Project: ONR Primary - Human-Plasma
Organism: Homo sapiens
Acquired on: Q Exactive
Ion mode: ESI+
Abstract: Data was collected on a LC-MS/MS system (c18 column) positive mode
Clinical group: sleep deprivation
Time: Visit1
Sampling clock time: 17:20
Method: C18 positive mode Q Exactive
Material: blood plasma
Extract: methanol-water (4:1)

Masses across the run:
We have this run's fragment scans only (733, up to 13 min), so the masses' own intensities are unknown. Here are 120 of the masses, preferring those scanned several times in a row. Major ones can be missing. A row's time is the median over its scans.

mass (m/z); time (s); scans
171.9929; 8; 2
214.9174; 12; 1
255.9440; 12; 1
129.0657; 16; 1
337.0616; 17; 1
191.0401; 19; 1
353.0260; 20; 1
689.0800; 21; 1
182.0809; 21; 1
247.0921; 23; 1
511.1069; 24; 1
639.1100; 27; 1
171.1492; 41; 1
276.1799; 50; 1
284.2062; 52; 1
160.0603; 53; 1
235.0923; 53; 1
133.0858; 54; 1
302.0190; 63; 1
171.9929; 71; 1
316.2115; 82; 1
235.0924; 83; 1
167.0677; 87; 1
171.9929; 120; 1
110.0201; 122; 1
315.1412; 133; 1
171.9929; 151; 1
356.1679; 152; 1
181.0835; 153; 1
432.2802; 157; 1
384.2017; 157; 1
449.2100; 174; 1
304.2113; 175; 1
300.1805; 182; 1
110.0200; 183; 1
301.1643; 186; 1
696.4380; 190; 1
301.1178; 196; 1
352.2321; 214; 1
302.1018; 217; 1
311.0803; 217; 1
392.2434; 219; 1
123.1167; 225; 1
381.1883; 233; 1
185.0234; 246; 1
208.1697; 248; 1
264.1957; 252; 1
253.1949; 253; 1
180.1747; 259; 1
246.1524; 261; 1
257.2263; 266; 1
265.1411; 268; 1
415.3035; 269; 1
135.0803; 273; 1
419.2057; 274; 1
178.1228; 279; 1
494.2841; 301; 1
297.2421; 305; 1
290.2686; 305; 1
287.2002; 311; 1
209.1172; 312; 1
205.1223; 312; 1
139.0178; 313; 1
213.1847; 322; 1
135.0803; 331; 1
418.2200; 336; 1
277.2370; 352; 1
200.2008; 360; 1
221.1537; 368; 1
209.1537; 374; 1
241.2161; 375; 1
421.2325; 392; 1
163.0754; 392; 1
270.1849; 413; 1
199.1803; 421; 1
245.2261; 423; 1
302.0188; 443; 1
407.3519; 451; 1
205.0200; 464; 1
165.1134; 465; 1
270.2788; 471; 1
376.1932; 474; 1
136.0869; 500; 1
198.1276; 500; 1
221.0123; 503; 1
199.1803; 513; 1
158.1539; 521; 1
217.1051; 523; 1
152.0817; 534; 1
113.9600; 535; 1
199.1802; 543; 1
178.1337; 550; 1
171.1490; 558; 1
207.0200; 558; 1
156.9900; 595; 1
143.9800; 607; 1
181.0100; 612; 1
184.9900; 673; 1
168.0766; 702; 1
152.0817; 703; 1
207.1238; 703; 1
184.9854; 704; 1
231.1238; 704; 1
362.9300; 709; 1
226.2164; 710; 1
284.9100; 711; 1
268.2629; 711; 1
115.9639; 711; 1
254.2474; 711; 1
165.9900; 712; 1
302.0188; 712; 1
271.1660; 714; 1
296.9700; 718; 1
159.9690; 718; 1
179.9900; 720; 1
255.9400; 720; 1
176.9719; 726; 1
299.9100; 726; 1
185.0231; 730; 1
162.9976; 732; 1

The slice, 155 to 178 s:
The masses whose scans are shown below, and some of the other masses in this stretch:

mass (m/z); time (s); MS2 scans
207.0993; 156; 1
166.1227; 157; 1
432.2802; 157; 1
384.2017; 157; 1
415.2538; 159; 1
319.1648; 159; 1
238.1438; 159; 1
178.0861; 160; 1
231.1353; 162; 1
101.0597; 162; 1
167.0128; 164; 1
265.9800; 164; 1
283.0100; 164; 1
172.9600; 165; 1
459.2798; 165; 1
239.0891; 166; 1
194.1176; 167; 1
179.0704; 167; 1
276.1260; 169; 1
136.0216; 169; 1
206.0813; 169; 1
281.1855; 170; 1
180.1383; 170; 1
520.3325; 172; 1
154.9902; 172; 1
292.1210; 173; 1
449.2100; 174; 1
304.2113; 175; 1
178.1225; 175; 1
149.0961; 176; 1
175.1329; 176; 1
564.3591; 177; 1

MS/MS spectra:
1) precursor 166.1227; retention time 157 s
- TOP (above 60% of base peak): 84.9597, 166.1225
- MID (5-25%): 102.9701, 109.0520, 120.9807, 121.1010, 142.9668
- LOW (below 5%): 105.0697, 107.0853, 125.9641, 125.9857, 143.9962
Tentative composition C10H16NO+.

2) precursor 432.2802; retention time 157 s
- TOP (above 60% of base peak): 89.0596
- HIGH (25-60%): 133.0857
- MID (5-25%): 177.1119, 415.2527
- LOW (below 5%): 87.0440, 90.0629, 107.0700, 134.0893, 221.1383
Likely Nonaethylene glycol, OCCOCCOCCOCCOCCOCCOCCOCCOCCO (C18H38O10, [M+NH4]+).
Annotated peaks: 87.0440 = C4H7O2+; 89.0596 = C4H9O2+ (*CCOCCO); 133.0857 = C6H13O3+ (*CCOCCOCCO); 177.1119 = C8H17O4+ (*CCOCCOCCOCCO); 415.2527 = C18H39O10+ (loss of NH3)
Possible structures for C18H38O10 [M+NH4]+ (probability): Nonaethylene glycol, OCCOCCOCCOCCOCCOCCOCCOCCOCCO, p=0.88; none of these, p=0.12

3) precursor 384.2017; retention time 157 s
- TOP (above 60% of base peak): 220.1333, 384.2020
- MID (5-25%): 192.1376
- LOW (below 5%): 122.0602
Tentative composition C19H30NO7+. A better scan would help confirm this.
Annotated peaks: 122.0602 = C7H8NO+; 192.1376 = C12H18NO+; 220.1333 = C13H18NO2+; 384.2020 = C19H30NO7+ precursor

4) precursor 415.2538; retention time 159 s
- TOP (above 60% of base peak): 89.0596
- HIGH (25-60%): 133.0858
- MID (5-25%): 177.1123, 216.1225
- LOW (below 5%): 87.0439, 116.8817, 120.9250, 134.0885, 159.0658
Appears at about the same time as scan 2, and the two masses fit one molecule, C18H38O10, as [M+NH4]+ there and [M+H]+ here. [M+H]+ of C18H38O10: Nonaethylene glycol, OCCOCCOCCOCCOCCOCCOCCOCCOCCO. Class: Organooxygen compounds.
Annotated peaks: 89.0596 = C4H9O2+ (*CCOCCO); 133.0858 = C6H13O3+ (*CCOCCOCCO); 177.1123 = C8H17O4+ (*CCOCCOCCOCCO)
Possible structures for C18H38O10 [M+H]+ (probability): Nonaethylene glycol, OCCOCCOCCOCCOCCOCCOCCOCCOCCO, p=0.91; none of these, p=0.09

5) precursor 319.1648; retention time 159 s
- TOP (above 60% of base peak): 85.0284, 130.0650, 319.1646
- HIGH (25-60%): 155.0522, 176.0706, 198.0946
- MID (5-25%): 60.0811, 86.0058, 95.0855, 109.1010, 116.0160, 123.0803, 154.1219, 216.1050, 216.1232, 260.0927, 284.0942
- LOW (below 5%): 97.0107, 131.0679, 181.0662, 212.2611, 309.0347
[M+H]+ of C17H22N2O4; best candidate, uncertain: C[N+](C)(C)CC(CC(=O)[O-])OC(=O)Cc1c[nH]c2ccccc12.
Annotated peaks: 60.0811 = C3H10N+; 85.0284 = C4H5O2+; 95.0855 = C7H11+; 109.1010 = C8H13+; 123.0803 = C8H11O+; 130.0650 = C9H8N+; 154.1219 = C9H16NO+; 176.0706 = C10H10NO2+; 216.1232 = C10H18NO4+; 319.1646 = C17H23N2O4+ precursor
Possible structures for C17H22N2O4 [M+H]+ (probability): C[N+](C)(C)CC(CC(=O)[O-])OC(=O)Cc1c[nH]c2ccccc12, p=0.61; C[N+](C)(C)CC(CC(=O)[O-])OC(=O)Cn1ccc2ccccc21 (in silico), p=0.03; none of these, p=0.36

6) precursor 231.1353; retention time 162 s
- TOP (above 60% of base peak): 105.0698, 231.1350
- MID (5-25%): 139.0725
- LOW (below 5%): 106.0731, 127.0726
[M+H]+ of C11H14N6; best candidate, uncertain: 2-N-[(2-methylphenyl)methyl]-1,3,5-triazine-2,4,6-triamine, Cc1ccccc1CNc1nc(N)nc(N)n1.
Possible structures for C11H14N6 [M+H]+ (probability): 2-N-[(2-methylphenyl)methyl]-1,3,5-triazine-2,4,6-triamine, Cc1ccccc1CNc1nc(N)nc(N)n1, p=0.51; 2-N-[(4-methylphenyl)methyl]-1,3,5-triazine-2,4,6-triamine, Cc1ccc(CNc2nc(N)nc(N)n2)cc1, p=0.04; none of these, p=0.45

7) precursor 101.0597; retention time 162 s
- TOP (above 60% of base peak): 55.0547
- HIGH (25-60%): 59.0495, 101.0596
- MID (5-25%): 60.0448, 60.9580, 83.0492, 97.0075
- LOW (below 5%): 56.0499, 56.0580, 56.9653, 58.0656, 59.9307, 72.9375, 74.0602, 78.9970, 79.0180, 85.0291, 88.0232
[M+H]+ of C5H8O2; best candidate, uncertain: 5-valerolactone, O=C1CCCCO1. Class: Lactones.
Annotated peaks: 55.0547 = C4H7+ (loss of CH2O2); 59.0495 = C3H7O+ (loss of C2H2O); 83.0492 = C5H7O+ (loss of H2O); 101.0596 = C5H9O2+ precursor
Possible structures for C5H8O2 [M+H]+ (probability): 5-valerolactone, O=C1CCCCO1, p=0.64; Gamma-Valerolactone, CC1CCC(=O)O1, p=0.05; none of these, p=0.31

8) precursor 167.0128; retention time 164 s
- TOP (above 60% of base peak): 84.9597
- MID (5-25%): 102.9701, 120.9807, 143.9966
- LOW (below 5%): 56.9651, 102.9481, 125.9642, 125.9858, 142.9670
Reads as inorganic or metal-containing ion.

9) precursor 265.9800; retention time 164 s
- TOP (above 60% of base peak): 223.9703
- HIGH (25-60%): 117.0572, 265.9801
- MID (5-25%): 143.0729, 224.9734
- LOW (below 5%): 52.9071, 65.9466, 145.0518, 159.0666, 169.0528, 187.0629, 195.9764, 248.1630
Ion C11H9BrNO2+, likely [M+H]+ of C11H8BrNO2; structure open.
Annotated peaks: 117.0572 = C8H7N+•; 143.0729 = C10H9N+•; 195.9764 = C8H7BrN+ (loss of C3H2O2); 223.9703 = C9H7BrNO+ (loss of C2H2O); 265.9801 = C11H9BrNO2+ precursor

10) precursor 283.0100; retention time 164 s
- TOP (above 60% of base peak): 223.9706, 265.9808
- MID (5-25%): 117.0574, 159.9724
Reads as inorganic or metal-containing ion.

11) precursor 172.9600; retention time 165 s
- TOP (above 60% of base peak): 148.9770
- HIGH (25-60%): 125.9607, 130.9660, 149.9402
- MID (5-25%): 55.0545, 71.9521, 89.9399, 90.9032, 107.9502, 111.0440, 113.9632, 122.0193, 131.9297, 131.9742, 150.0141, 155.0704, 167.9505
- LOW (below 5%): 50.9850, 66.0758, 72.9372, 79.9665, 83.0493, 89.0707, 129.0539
Reads as inorganic or metal-containing ion.

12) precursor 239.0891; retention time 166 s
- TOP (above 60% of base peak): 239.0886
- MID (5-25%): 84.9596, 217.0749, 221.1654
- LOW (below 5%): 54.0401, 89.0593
Ion formula C10H16NaO5+; adduct and structure open. Another ion of the same compound would help confirm this.

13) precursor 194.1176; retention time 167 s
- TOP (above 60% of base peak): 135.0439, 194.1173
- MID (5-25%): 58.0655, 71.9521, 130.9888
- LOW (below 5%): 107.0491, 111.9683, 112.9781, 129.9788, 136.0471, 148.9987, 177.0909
Ion C11H16NO2+, likely [M]+ of C11H16NO2; structure open.
Annotated peaks: 58.0655 = C3H8N+; 107.0491 = C7H7O+ (loss of C4H9NO); 135.0439 = C8H7O2+ (loss of C3H9N); 194.1173 = C11H16NO2+ precursor
Possible structures for C11H16NO2 [M]+ (probability): (4-carboxyphenyl)methyl-trimethylazanium, C[N+](C)(C)Cc1ccc(C(=O)O)cc1, p=0.48; (3-carboxyphenyl)methyl-trimethylazanium, C[N+](C)(C)Cc1cccc(C(=O)O)c1, p=0.03; none of these, p=0.49

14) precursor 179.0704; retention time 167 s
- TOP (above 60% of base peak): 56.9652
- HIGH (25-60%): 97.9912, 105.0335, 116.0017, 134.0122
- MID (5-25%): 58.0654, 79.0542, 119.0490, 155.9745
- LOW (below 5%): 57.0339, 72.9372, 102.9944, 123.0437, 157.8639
Tentative composition C10H11O3+. The call may need more than this one scan. Some main peaks are unassigned, so the spectrum may be mixed.

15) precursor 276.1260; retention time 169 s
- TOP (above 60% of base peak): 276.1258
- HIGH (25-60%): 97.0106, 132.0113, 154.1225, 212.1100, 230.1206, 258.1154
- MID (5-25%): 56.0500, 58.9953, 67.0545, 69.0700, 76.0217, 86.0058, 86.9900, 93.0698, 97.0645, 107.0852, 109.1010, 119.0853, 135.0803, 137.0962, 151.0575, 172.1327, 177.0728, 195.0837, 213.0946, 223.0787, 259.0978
[M+H]+ of C12H21NO4S; best candidate, uncertain: 2-(7-carboxyheptyl)-1,3-thiazolidine-4-carboxylic acid, O=C(O)CCCCCCCC1NC(C(=O)O)CS1. Class: Carboxylic acids and derivatives.
Annotated peaks: 56.0500 = C3H6N+; 58.9953 = C2H3S+; 67.0545 = C5H7+; 69.0700 = C5H9+; 76.0217 = C2H6NS+; 86.0058 = C3H4NS+; 86.9900 = C3H3OS+; 93.0698 = C7H9+; 97.0106 = C5H5S+; 97.0645 = C6H9O+; 107.0852 = C8H11+; 109.1010 = C8H13+; 119.0853 = C9H11+; 132.0113 = C4H6NO2S+; 135.0803 = C9H11O+; 137.0962 = C9H13O+; 151.0575 = C9H11S+; 154.1225 = C9H16NO+; 172.1327 = C9H18NO2+; 177.0728 = C11H13S+; 195.0837 = C11H15OS+; 212.1100 = C11H18NOS+ (loss of CH2O2 + H2O); 213.0946 = C11H17O2S+ (loss of CH5NO2); 223.0787 = C12H15O2S+ (loss of 2 H2O + NH3); 230.1206 = C11H20NO2S+ (loss of CH2O2); 258.1154 = C12H20NO3S+ (loss of H2O); 276.1258 = C12H22NO4S+ precursor
Possible structures for C12H21NO4S [M+H]+ (probability): 2-(7-carboxyheptyl)-1,3-thiazolidine-4-carboxylic acid, O=C(O)CCCCCCCC1NC(C(=O)O)CS1, p=0.68; none of these, p=0.32

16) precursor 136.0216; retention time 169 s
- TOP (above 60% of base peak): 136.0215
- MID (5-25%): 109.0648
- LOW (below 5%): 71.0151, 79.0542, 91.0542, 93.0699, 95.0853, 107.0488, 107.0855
Formula: undetermined. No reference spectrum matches.

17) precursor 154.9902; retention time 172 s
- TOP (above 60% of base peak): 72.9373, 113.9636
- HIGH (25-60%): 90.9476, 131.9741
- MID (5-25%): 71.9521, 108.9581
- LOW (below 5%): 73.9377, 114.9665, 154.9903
Reads as inorganic or metal-containing ion.

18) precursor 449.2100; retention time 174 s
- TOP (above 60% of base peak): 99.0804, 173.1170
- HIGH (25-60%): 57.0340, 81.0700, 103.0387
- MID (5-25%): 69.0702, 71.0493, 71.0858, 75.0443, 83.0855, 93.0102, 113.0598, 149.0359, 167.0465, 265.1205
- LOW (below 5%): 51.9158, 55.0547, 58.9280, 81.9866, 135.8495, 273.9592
Small ions: 173.1170 C9H17O3+, 113.0598 C6H9O2+, 103.0387 C4H7O3+, 99.0804 C6H11O+, 83.0855 C6H11+, 81.0700 C6H9+, 75.0443 C3H7O2+, 71.0858 C5H11+, 71.0493 C4H7O+, 69.0702 C5H9+, 57.0340 C3H5O+. Formula: undetermined. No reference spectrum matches.

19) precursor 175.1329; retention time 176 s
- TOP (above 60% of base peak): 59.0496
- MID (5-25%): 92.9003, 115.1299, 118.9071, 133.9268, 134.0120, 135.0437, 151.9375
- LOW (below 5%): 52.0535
Ion C9H19O3+, likely [M+H]+ of C9H18O3; structure open. A better scan would help confirm this.
Annotated peaks: 59.0496 = C3H7O+
Possible structures for C9H18O3 [M+H]+ (probability): 2,4,6-Triethyl-1,3,5-trioxane, CCC1OC(CC)OC(CC)O1, p=0.44; none of these, p=0.56

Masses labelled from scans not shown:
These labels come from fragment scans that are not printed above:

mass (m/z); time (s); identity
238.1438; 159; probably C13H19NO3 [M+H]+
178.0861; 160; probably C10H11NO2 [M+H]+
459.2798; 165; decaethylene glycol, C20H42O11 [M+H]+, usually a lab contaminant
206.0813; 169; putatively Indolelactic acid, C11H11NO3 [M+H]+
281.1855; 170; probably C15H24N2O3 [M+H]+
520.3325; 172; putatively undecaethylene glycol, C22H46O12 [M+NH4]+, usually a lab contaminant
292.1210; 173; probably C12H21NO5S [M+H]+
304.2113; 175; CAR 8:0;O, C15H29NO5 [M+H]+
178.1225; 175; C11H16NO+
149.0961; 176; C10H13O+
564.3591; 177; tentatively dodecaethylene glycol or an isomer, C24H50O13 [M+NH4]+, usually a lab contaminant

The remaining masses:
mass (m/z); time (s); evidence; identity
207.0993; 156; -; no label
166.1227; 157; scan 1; tentatively C10H16NO+
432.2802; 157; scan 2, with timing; probably [M+NH4]+ of the molecule that gives 415.2538 (Nonaethylene glycol), usually a lab contaminant
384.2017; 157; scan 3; tentatively C19H30NO7+
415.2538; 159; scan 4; Nonaethylene glycol, C18H38O10 [M+H]+, usually a lab contaminant
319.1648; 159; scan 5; tentatively C[N+](C)(C)CC(CC(=O)[O-])OC(=O)Cc1c[nH]c2ccccc12, C17H22N2O4 [M+H]+
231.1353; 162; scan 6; tentatively 2-N-[(2-methylphenyl)methyl]-1,3,5-triazine-2,4,6-triamine, C11H14N6 [M+H]+
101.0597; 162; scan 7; tentatively 5-valerolactone, C5H8O2 [M+H]+
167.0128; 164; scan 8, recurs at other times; probably an inorganic or metal-containing ion (perhaps background, or a peak's tail)
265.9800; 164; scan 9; probably C11H8BrNO2 [M+H]+
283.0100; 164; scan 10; probably an inorganic or metal-containing ion
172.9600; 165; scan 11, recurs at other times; probably an inorganic or metal-containing ion (perhaps background, or a peak's tail)
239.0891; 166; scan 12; probably C10H16NaO5+
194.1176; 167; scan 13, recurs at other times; probably C11H16NO2 [M]+ (perhaps background, or a peak's tail)
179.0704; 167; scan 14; tentatively C10H11O3+ (the spectrum may be mixed)
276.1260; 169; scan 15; tentatively 2-(7-carboxyheptyl)-1,3-thiazolidine-4-carboxylic acid, C12H21NO4S [M+H]+
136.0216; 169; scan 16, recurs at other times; no label (perhaps background, or a peak's tail)
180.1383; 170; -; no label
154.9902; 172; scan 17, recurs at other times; probably an inorganic or metal-containing ion (perhaps background, or a peak's tail)
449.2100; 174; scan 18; no label
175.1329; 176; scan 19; probably C9H18O3 [M+H]+

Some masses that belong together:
- At 159 s, 2 masses probably come from one molecule, Nonaethylene glycol (C18H38O10), usually a lab contaminant: 415.2538 [M+H]+ and 432.2802 [M+NH4]+.